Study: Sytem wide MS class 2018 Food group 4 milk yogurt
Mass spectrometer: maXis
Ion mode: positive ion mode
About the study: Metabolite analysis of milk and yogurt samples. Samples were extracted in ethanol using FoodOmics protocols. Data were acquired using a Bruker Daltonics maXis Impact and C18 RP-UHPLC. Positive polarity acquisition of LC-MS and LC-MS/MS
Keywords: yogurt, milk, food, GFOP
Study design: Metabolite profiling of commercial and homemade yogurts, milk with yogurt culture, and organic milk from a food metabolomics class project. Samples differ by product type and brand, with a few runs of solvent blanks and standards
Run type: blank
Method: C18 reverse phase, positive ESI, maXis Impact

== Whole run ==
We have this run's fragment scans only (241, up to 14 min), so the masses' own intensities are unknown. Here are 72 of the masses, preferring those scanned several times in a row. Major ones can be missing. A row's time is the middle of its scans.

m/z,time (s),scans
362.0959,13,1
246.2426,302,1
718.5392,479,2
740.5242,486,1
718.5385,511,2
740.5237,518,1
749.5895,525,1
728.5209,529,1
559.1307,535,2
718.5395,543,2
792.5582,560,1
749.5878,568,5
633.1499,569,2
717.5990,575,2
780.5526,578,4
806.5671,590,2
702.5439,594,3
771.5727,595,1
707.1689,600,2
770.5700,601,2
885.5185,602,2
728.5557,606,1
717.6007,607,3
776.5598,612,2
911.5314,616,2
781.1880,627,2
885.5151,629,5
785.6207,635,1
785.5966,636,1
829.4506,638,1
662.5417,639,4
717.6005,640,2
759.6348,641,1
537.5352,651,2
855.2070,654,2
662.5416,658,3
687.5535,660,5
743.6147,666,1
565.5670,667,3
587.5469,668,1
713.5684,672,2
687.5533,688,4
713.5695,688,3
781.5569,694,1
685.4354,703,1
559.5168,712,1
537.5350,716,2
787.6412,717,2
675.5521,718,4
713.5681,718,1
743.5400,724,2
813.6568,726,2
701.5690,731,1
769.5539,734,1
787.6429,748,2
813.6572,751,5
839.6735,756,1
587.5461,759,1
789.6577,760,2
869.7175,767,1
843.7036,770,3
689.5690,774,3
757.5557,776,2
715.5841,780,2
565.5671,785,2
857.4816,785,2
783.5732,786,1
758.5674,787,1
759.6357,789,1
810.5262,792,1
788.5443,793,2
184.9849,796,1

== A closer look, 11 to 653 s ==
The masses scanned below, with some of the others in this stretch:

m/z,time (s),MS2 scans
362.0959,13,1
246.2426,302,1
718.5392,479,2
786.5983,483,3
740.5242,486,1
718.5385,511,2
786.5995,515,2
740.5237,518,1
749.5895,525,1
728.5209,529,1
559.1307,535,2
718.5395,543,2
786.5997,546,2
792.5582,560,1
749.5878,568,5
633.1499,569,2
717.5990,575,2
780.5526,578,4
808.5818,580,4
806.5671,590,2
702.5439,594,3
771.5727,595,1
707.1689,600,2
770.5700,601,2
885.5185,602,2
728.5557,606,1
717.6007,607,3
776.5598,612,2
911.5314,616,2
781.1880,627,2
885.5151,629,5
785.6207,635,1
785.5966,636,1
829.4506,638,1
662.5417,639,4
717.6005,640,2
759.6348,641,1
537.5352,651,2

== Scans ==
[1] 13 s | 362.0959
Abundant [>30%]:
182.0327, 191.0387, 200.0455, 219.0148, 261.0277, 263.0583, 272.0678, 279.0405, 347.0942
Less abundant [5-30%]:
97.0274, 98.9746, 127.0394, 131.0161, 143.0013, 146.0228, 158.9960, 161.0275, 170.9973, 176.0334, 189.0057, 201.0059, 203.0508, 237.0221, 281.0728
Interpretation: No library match. No formula scored well. Neutral losses: C6H12O6 to 182.0327.

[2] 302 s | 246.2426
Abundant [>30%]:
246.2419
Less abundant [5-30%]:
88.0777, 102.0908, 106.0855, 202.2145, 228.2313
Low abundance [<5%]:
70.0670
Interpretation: The ion is C14H32NO2+.
Peak formulas, by exact mass: 102.0908 = C5H12NO+ (C9H20O lost) | 106.0855 = C4H12NO2+ (C10H20 lost) | 228.2313 = C14H30NO+ (H2O lost) | 246.2419 = precursor
Structure candidates, most likely first: 2-[decyl(2-hydroxyethyl)amino]ethanol, CCCCCCCCCCN(CCO)CCO as [M+H]+ (43%) | Myristic acid, CCCCCCCCCCCCCC(=O)O as [M+NH4]+ (12%) | none of these (45%)

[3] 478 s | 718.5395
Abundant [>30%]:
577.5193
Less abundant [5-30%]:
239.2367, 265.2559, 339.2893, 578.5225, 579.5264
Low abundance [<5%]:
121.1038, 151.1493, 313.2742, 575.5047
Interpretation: phosphatidylethanolamine; PE 34:1; C39H76NO8P; [M+H]+.
Peak formulas, by exact mass: 239.2367 = C16H31O+ | 339.2893 = C21H39O3+ | 577.5193 = C37H69O4+ (C2H8NO4P lost)

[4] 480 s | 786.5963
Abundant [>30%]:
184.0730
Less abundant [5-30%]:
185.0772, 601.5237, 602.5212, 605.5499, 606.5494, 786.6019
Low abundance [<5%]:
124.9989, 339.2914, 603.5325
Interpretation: The ion is C44H85NO8P+. Class: Glycerophospholipids.
Peak formulas, by exact mass: 601.5237 = C42H67NO+• | 603.5325 = C39H71O4+ (C5H14NO4P lost) | 605.5499 = C39H73O4+ (C5H12NO4P lost) | 786.6019 = precursor

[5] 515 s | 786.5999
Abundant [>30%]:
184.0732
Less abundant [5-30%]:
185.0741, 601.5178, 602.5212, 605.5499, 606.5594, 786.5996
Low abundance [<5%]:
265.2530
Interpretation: The ion is C44H85NO8P+.
Peak formulas, by exact mass: 601.5178 = C39H69O4+ | 605.5499 = C39H73O4+ (C5H12NO4P lost) | 786.5996 = precursor

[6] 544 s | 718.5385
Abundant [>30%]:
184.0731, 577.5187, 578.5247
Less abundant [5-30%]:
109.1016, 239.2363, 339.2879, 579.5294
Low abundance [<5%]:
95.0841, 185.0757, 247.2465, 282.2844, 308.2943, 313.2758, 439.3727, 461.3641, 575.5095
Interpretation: The ion is C39H77NO8P+. Class: Glycerophospholipids.
Peak formulas, by exact mass: 109.1016 = C8H13+ | 239.2363 = C16H31O+ | 308.2943 = C20H38NO+ | 339.2879 = C21H39O3+ | 577.5187 = C37H69O4+ (C2H8NO4P lost)

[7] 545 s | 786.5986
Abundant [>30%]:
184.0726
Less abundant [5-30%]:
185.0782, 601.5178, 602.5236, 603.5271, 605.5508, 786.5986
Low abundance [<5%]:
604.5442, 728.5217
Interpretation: Tentative composition C44H85NO8P+. A better scan would help confirm this.
Peak formulas, by exact mass: 601.5178 = C39H69O4+ | 605.5508 = C39H73O4+ (C5H12NO4P lost) | 786.5986 = precursor

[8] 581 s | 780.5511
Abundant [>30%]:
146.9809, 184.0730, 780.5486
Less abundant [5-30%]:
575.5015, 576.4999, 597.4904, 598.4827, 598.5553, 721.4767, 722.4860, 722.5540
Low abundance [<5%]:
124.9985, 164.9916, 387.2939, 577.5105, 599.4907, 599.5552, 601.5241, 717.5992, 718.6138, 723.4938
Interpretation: Tentative composition C42H80NNaO8P+.
Peak formulas, by exact mass: 146.9809 = C2H5NaO4P+ | 576.4999 = C36H66NO4+ | 597.4904 = C39H65O4+ | 721.4767 = C39H71NaO8P+ (C3H9N lost) | 722.4860 = C39H72NaO8P+• | 780.5486 = precursor

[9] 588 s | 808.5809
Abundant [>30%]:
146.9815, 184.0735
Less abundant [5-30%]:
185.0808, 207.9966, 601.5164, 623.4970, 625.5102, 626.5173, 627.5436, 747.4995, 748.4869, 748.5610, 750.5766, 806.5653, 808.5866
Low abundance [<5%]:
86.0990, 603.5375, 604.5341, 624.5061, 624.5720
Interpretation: Tentative composition C46H81NO8P+. The selected precursor is its M+2 isotope peak.

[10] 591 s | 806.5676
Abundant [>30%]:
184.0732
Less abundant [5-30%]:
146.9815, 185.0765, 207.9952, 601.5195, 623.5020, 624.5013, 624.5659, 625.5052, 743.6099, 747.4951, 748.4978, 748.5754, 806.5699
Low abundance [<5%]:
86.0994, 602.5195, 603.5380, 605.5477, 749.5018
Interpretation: Ion C46H81NO8P+, likely [M+H]+ of C46H80NO8P; structure open.
Peak formulas, by exact mass: 601.5195 = C39H69O4+ | 605.5477 = C39H73O4+ | 624.5013 = C40H66NO4+ (C6H15O4P lost) | 747.4951 = C43H72O8P+ (C3H9N lost) | 806.5699 = precursor

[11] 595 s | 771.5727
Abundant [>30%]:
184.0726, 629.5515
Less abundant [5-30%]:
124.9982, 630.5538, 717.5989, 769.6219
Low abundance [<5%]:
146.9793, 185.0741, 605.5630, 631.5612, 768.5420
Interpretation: Tentative composition C43H81NO8P+. The selected precursor is its M+1 isotope peak.

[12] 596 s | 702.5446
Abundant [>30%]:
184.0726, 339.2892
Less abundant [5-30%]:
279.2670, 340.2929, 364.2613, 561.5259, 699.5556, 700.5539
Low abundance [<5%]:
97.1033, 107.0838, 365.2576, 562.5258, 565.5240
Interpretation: The ion is C39H77NO7P+.
Peak formulas, by exact mass: 279.2670 = C19H35O+ | 339.2892 = C21H39O3+ | 364.2613 = C18H39NO4P+ | 561.5259 = C37H69O3+ (C2H8NO4P lost)

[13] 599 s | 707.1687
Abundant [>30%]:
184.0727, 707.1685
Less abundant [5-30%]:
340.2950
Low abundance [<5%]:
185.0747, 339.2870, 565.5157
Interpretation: Reads as siloxane background ion. A better scan would help confirm this.

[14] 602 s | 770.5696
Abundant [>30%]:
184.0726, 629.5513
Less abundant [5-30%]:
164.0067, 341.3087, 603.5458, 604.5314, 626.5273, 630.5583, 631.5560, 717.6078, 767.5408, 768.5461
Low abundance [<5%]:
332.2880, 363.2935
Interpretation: The ion is C43H81NO8P+.
Peak formulas, by exact mass: 603.5458 = C36H76O4P+ (C7H5NO4 lost) | 604.5314 = C38H70NO4+ (C5H11O4P lost) | 626.5273 = C37H73NO4P+ (C6H8O4 lost) | 629.5513 = C41H73O4+ (C2H8NO4P lost) | 630.5583 = C37H77NO4P+ (C6H4O4 lost)

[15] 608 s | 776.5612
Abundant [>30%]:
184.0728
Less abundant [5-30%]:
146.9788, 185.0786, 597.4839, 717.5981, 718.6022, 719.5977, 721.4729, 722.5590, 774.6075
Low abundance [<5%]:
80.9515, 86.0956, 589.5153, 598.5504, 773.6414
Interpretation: Tentative composition C45H79NO7P+.
Peak formulas, by exact mass: 86.0956 = C5H12N+ | 597.4839 = C32H70O7P+ (C13H9N lost)

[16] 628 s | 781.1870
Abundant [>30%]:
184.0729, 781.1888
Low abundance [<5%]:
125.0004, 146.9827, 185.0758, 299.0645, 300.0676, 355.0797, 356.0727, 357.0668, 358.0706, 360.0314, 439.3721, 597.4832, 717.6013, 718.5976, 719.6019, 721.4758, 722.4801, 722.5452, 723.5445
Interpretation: Reads as siloxane background ion. A better scan would help confirm this.

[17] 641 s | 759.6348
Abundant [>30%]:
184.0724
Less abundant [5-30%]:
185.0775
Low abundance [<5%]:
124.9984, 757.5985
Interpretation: sphingomyelin; SM 38:1;O2; C43H87N2O6P; [M+H]+.

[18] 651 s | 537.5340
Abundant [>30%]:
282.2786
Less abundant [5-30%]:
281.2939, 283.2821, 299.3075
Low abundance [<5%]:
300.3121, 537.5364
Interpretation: [M+H]+ of C34H68N2O2; a weak lead is N-[2-(hexadecanoylamino)ethyl]hexadecanamide, CCCCCCCCCCCCCCCC(=O)NCCNC(=O)CCCCCCCCCCCCCCC or something close to it.
Peak formulas, by exact mass: 281.2939 = C18H37N2+ | 282.2786 = C18H36NO+ | 537.5364 = precursor

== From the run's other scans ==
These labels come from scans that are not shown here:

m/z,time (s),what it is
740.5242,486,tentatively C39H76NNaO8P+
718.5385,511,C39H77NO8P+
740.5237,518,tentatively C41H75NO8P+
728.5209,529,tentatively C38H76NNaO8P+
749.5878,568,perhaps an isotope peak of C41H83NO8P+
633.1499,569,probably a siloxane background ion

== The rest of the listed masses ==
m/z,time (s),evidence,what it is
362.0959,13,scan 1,no label
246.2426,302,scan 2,C14H32NO2+
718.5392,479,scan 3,"PE 34:1, C39H76NO8P [M+H]+"
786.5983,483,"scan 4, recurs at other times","C44H85NO8P+ (perhaps background, or a peak's tail)"
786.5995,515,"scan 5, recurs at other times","C44H85NO8P+ (perhaps background, or a peak's tail)"
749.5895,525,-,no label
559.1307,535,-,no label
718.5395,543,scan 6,C39H77NO8P+
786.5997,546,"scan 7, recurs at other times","tentatively C44H85NO8P+ (perhaps background, or a peak's tail)"
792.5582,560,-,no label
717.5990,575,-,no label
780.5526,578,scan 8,tentatively C42H80NNaO8P+
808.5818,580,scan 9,perhaps an isotope peak of C46H81NO8P+
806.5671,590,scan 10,probably C46H80NO8P [M+H]+
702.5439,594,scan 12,C39H77NO7P+
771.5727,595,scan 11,perhaps an isotope peak of C43H81NO8P+
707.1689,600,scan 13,probably a siloxane background ion
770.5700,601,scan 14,C43H81NO8P+
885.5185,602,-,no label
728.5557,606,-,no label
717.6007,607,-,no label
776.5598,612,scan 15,tentatively C45H79NO7P+
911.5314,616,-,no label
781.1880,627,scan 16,probably a siloxane background ion
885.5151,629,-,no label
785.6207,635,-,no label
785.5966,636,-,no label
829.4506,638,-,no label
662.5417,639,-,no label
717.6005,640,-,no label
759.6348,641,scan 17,"SM 38:1;O2, C43H87N2O6P [M+H]+"
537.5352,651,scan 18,"tentatively N-[2-(hexadecanoylamino)ethyl]hexadecanamide or an isomer, C34H68N2O2 [M+H]+, usually a lab contaminant"